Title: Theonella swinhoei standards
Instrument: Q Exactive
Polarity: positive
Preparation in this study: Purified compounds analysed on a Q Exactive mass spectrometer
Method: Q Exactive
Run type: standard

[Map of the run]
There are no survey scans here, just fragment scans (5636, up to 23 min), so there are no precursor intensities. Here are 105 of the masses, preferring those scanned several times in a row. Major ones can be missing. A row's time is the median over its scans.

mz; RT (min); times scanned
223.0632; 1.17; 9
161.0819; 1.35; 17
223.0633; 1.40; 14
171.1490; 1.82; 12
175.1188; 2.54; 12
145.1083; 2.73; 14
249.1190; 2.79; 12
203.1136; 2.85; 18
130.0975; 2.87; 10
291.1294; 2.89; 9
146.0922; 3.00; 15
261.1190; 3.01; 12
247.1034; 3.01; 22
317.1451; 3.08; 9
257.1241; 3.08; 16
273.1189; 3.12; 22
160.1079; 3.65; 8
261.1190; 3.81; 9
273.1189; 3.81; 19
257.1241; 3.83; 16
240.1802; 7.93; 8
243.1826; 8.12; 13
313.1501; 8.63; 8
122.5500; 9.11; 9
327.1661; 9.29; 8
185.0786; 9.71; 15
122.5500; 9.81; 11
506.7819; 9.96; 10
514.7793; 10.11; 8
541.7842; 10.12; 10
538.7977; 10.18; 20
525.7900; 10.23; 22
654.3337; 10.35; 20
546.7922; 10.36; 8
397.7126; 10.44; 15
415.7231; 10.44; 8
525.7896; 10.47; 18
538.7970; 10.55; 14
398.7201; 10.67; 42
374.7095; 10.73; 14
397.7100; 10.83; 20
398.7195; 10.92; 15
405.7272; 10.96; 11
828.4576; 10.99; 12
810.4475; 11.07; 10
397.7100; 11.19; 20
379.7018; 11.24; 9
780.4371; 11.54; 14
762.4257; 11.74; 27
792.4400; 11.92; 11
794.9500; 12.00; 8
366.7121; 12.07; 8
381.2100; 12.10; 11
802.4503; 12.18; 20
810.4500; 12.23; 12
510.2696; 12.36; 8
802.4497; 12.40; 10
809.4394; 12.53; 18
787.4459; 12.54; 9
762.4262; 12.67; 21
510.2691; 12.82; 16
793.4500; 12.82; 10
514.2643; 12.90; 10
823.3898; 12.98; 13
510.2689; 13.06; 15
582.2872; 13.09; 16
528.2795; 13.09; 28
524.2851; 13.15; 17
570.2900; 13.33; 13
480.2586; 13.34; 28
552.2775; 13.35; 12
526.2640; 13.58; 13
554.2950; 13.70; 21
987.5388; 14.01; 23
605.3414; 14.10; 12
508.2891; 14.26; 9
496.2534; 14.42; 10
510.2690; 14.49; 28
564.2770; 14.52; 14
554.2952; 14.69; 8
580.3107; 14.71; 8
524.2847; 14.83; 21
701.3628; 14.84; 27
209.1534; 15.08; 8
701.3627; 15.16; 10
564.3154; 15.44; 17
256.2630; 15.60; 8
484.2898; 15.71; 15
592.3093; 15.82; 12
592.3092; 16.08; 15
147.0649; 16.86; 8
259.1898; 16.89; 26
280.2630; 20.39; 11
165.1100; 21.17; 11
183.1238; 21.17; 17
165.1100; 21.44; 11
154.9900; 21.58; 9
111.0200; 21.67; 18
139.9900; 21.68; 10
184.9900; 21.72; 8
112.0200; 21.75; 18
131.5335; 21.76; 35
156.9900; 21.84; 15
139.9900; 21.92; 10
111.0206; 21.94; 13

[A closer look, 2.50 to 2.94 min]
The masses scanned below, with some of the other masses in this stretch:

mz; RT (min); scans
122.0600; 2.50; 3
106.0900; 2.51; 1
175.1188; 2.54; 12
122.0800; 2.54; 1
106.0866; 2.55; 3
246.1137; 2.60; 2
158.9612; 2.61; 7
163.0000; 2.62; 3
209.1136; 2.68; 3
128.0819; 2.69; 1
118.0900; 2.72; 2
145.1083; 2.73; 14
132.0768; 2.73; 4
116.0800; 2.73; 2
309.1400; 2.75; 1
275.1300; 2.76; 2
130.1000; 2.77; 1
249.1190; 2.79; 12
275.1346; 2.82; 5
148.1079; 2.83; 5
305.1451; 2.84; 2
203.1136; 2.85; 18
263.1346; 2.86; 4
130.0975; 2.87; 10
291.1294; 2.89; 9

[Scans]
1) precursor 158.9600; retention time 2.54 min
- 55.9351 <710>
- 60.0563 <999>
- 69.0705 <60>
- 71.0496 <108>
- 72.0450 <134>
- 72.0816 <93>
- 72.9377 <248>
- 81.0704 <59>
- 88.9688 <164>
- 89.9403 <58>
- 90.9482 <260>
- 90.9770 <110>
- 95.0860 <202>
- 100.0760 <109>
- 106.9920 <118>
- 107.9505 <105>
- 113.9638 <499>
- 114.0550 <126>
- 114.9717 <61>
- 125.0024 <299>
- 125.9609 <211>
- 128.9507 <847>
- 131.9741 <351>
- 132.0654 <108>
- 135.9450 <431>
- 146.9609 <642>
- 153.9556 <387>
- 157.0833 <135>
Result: Reads as inorganic or metal-containing ion. A better scan would help confirm this. Confidence 0.78.

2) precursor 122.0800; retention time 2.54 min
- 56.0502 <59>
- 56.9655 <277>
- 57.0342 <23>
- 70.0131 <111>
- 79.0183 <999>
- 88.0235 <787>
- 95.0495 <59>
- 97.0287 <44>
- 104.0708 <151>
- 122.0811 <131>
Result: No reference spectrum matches. No formula scored well. Losses from the precursor: H2O to 104.0708. Low-mass fragments fit 104.0708 C4H10NO2+.

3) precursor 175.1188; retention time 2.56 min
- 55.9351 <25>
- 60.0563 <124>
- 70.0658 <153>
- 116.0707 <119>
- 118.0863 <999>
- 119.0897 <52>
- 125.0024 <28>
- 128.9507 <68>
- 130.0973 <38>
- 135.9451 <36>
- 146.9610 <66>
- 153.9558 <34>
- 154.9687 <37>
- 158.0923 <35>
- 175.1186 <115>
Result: [M+H]+ of C6H14N4O2, probably Arginine, NC(N)=NCCCC(N)C(=O)O. Confidence 0.77. Likely class: Carboxylic acids and derivatives.
Structure candidates for C6H14N4O2 [M+H]+, most likely first:
0.77 Arginine, NC(N)=NCCCC(N)C(=O)O
0.23 other
Assigned peaks:
m/z 70.0658 C4H8N+
m/z 116.0707 C5H10NO2+ (piece *CCCC(N)C(=O)O)
m/z 118.0863 C5H12NO2+ (piece *CCCC(N)C(=O)O)
m/z 175.1186 C6H15N4O2+ precursor

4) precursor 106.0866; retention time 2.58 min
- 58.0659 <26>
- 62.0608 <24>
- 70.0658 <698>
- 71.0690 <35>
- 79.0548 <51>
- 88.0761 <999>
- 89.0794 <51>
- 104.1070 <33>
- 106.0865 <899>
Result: Diethanolamine, C4H11NO2, [M+H]+, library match (level 2). SMILES OCCNCCO.
Assigned peaks:
m/z 62.0608 C2H8NO+ loss of C2H4O
m/z 70.0658 C4H8N+ loss of 2 H2O
m/z 88.0761 C4H10NO+ loss of H2O
m/z 106.0865 C4H12NO2+ precursor

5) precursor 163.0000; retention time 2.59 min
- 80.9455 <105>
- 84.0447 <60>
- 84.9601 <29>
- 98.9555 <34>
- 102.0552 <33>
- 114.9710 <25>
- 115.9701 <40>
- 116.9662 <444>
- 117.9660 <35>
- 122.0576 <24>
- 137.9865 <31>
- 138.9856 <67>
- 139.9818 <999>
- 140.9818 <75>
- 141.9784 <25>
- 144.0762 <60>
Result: Reads as inorganic or metal-containing ion. Confidence 0.80.

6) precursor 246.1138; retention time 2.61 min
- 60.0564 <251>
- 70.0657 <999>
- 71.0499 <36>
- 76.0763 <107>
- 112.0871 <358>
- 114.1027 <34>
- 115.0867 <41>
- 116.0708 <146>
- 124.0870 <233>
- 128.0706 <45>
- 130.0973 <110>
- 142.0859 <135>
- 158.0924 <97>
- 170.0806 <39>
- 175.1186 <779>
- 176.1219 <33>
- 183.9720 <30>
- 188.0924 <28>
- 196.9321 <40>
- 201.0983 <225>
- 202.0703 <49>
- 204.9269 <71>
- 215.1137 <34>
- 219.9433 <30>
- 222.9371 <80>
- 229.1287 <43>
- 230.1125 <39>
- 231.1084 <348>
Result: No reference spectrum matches. No formula scored well. Low-mass fragments fit 76.0763 C3H10NO+, 70.0657 C4H8N+. Commonly read as 70.0657 (proline immonium), though other structures fit.

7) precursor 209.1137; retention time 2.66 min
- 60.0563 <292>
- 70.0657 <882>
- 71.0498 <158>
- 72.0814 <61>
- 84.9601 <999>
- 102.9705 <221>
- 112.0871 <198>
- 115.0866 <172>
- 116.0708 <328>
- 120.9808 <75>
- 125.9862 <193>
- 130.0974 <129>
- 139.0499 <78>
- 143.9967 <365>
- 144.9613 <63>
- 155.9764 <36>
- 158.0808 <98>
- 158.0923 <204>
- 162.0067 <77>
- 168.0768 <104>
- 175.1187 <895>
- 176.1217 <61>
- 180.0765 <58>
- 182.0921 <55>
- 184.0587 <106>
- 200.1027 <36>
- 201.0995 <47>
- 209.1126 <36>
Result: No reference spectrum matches. No formula scored well. Low-mass fragments fit 158.0923 C6H12N3O2+, 139.0499 C6H7N2O2+, 130.0974 C5H12N3O+, 116.0708 C5H10NO2+, 115.0866 C5H11N2O+, 112.0871 C5H10N3+, 72.0814 C4H10N+, 71.0498 C4H7O+, 70.0657 C4H8N+. Commonly read as 70.0657 (proline immonium), though other structures fit.

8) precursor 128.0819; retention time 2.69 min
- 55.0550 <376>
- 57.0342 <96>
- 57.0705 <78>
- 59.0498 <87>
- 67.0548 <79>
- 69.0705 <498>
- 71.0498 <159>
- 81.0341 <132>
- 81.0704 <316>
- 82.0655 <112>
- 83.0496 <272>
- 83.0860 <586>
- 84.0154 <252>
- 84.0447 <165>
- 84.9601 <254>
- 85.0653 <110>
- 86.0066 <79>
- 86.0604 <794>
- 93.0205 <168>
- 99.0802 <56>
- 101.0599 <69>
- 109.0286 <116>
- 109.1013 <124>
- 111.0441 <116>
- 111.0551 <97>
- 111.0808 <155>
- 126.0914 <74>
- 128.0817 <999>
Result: Ion C5H10N3O+, likely [M+H]+ of C5H9N3O; structure open.

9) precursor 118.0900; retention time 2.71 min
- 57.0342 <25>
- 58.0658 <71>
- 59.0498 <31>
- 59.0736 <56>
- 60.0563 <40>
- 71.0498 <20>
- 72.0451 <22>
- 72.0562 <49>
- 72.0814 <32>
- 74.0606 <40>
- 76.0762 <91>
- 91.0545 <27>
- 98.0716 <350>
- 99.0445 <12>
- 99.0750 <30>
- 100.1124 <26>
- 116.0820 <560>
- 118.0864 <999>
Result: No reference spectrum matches. No formula scored well.

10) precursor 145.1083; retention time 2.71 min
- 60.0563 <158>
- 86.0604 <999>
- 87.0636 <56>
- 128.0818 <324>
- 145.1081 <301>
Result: Comes out with scan 8, and together they fit one molecule, C5H9N3O, as [M+H]+ there and [M+NH4]+ here. The ion is then C5H13N4O+.
Assigned peaks:
m/z 86.0604 C4H8NO+ loss of CH5N3
m/z 128.0818 C5H10N3O+ loss of NH3
m/z 145.1081 C5H13N4O+ precursor

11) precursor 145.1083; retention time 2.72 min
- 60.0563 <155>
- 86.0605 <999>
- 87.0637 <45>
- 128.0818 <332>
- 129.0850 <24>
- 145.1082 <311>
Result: Appears at about the same time as scan 8, and together they fit one molecule, C5H9N3O, as [M+H]+ there and [M+NH4]+ here. That would make the ion C5H13N4O+.
Assigned peaks:
m/z 86.0605 C4H8NO+ loss of CH5N3
m/z 128.0818 C5H10N3O+ loss of NH3
m/z 145.1082 C5H13N4O+ precursor

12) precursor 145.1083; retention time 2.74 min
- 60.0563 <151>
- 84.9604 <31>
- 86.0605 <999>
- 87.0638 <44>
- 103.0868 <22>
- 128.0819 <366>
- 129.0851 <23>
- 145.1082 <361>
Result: Appears at about the same time as scan 8, and together they fit one molecule, C5H9N3O, as [M+H]+ there and [M+NH4]+ here. That would make the ion C5H13N4O+.
Assigned peaks:
m/z 86.0605 C4H8NO+ loss of CH5N3
m/z 128.0819 C5H10N3O+ loss of NH3
m/z 145.1082 C5H13N4O+ precursor

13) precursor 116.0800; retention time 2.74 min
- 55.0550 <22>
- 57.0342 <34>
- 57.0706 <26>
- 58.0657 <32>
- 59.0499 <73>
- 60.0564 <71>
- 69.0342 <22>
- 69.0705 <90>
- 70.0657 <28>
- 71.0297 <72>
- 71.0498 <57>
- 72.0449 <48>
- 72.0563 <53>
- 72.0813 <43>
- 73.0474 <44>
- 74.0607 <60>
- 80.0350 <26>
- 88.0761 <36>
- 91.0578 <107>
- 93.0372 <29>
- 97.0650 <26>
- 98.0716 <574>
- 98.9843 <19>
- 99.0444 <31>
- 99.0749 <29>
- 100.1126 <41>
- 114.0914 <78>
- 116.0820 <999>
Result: Ion C4H10N3O+, likely [M+H]+ of C4H9N3O; structure open. Confidence 0.87.
Assigned peaks:
m/z 57.0342 C3H5O+ loss of CH5N3
m/z 58.0657 C3H8N+ loss of CH2N2O
m/z 59.0499 C3H7O+ loss of CH3N3
m/z 72.0449 C3H6NO+ loss of CH4N2
m/z 74.0607 C3H8NO+ loss of CH2N2
m/z 98.0716 C4H8N3+ loss of H2O
m/z 116.0820 C4H10N3O+ precursor

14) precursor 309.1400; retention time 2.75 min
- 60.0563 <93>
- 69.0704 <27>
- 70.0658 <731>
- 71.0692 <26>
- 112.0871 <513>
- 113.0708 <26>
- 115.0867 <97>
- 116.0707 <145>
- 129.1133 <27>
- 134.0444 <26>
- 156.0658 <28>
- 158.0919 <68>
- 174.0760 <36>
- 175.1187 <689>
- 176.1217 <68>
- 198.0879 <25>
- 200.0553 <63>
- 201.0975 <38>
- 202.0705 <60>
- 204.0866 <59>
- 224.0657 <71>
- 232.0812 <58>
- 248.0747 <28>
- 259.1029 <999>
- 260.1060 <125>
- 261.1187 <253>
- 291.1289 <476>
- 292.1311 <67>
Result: Ion formula probably C10H21N4O7+. This ion alone may not settle the call. Confidence 0.88.
Assigned peaks:
m/z 70.0658 C4H8N+
m/z 112.0871 C5H10N3+
m/z 115.0867 C5H11N2O+
m/z 116.0707 C5H10NO2+
m/z 158.0919 C6H12N3O2+
m/z 175.1187 C6H15N4O2+
m/z 200.0553 C8H10NO5+
m/z 204.0866 C8H14NO5+

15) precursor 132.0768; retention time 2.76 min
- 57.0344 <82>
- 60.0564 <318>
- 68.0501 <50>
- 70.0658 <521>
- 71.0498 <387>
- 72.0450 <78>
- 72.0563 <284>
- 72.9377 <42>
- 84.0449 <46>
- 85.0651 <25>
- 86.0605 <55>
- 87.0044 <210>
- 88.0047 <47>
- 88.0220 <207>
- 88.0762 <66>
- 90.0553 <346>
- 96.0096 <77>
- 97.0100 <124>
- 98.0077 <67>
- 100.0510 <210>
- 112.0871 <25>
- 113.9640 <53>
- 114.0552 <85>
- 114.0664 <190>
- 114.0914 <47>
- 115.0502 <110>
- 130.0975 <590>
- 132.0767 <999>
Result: Ion C4H10N3O2+, likely [M+H]+ of C4H9N3O2; structure open.

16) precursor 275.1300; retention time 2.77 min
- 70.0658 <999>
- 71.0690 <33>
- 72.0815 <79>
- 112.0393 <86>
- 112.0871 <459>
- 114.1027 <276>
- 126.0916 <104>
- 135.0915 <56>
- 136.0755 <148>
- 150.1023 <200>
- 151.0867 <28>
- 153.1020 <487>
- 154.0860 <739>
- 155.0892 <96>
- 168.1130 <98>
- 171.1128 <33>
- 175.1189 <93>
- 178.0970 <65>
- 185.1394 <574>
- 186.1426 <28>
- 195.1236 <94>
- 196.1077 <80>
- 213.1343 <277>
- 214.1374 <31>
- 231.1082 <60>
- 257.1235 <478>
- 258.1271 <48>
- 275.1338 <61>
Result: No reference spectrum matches. No formula scored well. Low-mass fragments fit 168.1130 C8H14N3O+, 150.1023 C8H12N3+, 135.0915 C8H11N2+, 114.1027 C5H12N3+, 112.0871 C5H10N3+, 72.0815 C4H10N+, 70.0658 C4H8N+. Commonly read as 70.0658 (proline immonium), though other structures fit.

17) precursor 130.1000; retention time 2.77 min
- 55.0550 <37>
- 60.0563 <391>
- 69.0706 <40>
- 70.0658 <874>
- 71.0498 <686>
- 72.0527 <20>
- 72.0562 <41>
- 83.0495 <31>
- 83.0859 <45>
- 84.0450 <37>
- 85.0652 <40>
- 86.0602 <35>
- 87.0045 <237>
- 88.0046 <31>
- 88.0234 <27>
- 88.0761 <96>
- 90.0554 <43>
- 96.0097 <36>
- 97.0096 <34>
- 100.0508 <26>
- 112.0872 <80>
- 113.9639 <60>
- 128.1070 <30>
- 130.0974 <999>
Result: Ion C5H12N3O+, likely [M+H]+ of C5H11N3O; structure open. Confidence 0.78.
Assigned peaks:
m/z 55.0550 C4H7+ loss of CH5N3O
m/z 70.0658 C4H8N+ loss of CH4N2O
m/z 71.0498 C4H7O+ loss of CH5N3
m/z 84.0450 C4H6NO+ loss of CH6N2
m/z 88.0761 C4H10NO+ loss of CH2N2
m/z 112.0872 C5H10N3+ loss of H2O
m/z 130.0974 C5H12N3O+ precursor

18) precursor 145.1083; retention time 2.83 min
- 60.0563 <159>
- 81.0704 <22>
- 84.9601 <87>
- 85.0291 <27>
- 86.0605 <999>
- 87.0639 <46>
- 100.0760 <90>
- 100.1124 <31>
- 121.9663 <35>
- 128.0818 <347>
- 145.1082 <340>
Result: Comes out with scan 8, and the two masses fit one molecule, C5H9N3O, as [M+H]+ there and [M+NH4]+ here. That would make the ion C5H13N4O+.
Structure candidates for C5H12N4O [M+H]+, most likely first:
0.47 4-guanidinobutanamide, NC(=O)CCCN=C(N)N
0.06 4-(hydrazinylmethylideneamino)butanamide, NN=CNCCCC(N)=O
0.04 N-[3-(diaminomethylideneamino)propyl]formamide, NC(N)=NCCCNC=O
0.43 other
Assigned peaks:
m/z 86.0605 C4H8NO+ loss of CH5N3
m/z 128.0818 C5H10N3O+ loss of NH3
m/z 145.1082 C5H13N4O+ precursor

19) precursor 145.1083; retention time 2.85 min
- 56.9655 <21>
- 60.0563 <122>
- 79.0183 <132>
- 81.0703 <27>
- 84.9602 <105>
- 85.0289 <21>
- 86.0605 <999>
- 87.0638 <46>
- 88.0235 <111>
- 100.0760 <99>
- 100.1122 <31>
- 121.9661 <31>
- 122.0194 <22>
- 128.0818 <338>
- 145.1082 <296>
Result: Elutes with scan 8, and together they fit one molecule, C5H9N3O, as [M+H]+ there and [M+NH4]+ here. That would make the ion C5H13N4O+.
Structure candidates for C5H12N4O [M+H]+, most likely first:
0.47 4-guanidinobutanamide, NC(=O)CCCN=C(N)N
0.06 4-(hydrazinylmethylideneamino)butanamide, NN=CNCCCC(N)=O
0.04 N-[3-(diaminomethylideneamino)propyl]formamide, NC(N)=NCCCNC=O
0.43 other
Assigned peaks:
m/z 86.0605 C4H8NO+ loss of CH5N3
m/z 128.0818 C5H10N3O+ loss of NH3
m/z 145.1082 C5H13N4O+ precursor

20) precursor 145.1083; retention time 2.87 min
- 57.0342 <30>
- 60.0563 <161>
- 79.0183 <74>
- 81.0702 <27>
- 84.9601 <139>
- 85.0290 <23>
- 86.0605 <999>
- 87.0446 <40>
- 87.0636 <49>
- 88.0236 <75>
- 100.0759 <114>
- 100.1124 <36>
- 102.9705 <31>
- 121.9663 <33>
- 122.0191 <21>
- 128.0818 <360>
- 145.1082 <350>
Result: Appears at about the same time as scan 8, and the two masses fit one molecule, C5H9N3O, as [M+H]+ there and [M+NH4]+ here. So this ion is probably C5H13N4O+.
Structure candidates for C5H12N4O [M+H]+, most likely first:
0.47 4-guanidinobutanamide, NC(=O)CCCN=C(N)N
0.06 4-(hydrazinylmethylideneamino)butanamide, NN=CNCCCC(N)=O
0.04 N-[3-(diaminomethylideneamino)propyl]formamide, NC(N)=NCCCNC=O
0.43 other
Assigned peaks:
m/z 86.0605 C4H8NO+ loss of CH5N3
m/z 128.0818 C5H10N3O+ loss of NH3
m/z 145.1082 C5H13N4O+ precursor

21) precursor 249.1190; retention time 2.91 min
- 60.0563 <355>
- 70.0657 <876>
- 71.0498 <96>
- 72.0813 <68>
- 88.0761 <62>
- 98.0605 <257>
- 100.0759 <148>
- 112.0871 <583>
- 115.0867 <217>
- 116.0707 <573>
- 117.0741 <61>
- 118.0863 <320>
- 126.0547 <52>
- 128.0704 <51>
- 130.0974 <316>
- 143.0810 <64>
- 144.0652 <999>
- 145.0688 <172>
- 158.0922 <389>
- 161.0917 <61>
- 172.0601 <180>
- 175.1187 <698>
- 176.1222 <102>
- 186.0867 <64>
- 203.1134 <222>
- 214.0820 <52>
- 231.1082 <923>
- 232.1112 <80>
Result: [M+H]+ of C8H16N4O5, probably NC(N)=NCCCC(NC(O)C(=O)O)C(=O)O. Confidence 0.75.
Structure candidates for C8H16N4O5 [M+H]+, most likely first:
0.75 NC(N)=NCCCC(NC(O)C(=O)O)C(=O)O
0.25 other
Assigned peaks:
m/z 70.0657 C4H8N+
m/z 71.0498 C4H7O+
m/z 72.0813 C4H10N+
m/z 88.0761 C4H10NO+
m/z 98.0605 C5H8NO+
m/z 100.0759 C5H10NO+
m/z 112.0871 C5H10N3+
m/z 115.0867 C5H11N2O+
m/z 116.0707 C5H10NO2+
m/z 118.0863 C5H12NO2+
m/z 126.0547 C6H8NO2+
m/z 128.0704 C6H10NO2+
m/z 130.0974 C5H12N3O+
m/z 143.0810 C6H11N2O2+
m/z 144.0652 C6H10NO3+
m/z 158.0922 C6H12N3O2+ (piece *C(CCCN=C(N)N)C(=O)O)
m/z 161.0917 C6H13N2O3+ loss of C2H4N2O2
m/z 172.0601 C7H10NO4+ loss of CH7N3O
m/z 175.1187 C6H15N4O2+ (piece *NC(CCCN=C(N)N)C(=O)O)
m/z 214.0820 C8H12N3O4+ loss of H2O + NH3

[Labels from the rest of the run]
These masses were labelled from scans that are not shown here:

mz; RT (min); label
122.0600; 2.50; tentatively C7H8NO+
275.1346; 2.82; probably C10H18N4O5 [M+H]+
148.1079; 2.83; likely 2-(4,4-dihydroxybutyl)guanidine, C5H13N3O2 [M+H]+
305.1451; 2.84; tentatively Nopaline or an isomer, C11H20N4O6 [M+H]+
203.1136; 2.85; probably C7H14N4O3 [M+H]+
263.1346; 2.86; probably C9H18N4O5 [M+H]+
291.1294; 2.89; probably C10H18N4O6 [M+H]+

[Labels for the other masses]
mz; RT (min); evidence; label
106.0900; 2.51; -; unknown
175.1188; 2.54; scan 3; likely Arginine, C6H14N4O2 [M+H]+
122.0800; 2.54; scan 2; unknown
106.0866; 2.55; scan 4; putatively Diethanolamine, C4H11NO2 [M+H]+, usually a lab contaminant
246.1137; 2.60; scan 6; unknown
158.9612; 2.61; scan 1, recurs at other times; probably an inorganic or metal-containing ion (perhaps background, or a peak's tail)
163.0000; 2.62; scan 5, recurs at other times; probably an inorganic or metal-containing ion (perhaps background, or a peak's tail)
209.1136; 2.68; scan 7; unknown
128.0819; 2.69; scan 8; probably C5H9N3O [M+H]+
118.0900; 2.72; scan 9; unknown
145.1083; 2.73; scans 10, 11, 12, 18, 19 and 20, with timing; probably [M+NH4]+ of the molecule that gives 128.0819 (C5H9N3O)
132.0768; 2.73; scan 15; probably C4H9N3O2 [M+H]+
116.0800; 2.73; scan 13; probably C4H9N3O [M+H]+
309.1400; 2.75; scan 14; tentatively C10H21N4O7+
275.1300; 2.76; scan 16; unknown
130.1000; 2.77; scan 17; probably C5H11N3O [M+H]+
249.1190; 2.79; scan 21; likely NC(N)=NCCCC(NC(O)C(=O)O)C(=O)O, C8H16N4O5 [M+H]+
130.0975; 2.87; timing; probably [M+H-H2O]+ of the molecule that gives 148.1079 (likely 2-(4,4-dihydroxybutyl)guanidine)

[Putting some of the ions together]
- At 2.69 min, 2 masses probably come from one molecule, C5H9N3O: 128.0819 [M+H]+ and 145.1083 [M+NH4]+.
- At 2.83 min, 2 masses probably come from one molecule, likely 2-(4,4-dihydroxybutyl)guanidine (C5H13N3O2): 148.1079 [M+H]+ and 130.0975 [M+H-H2O]+.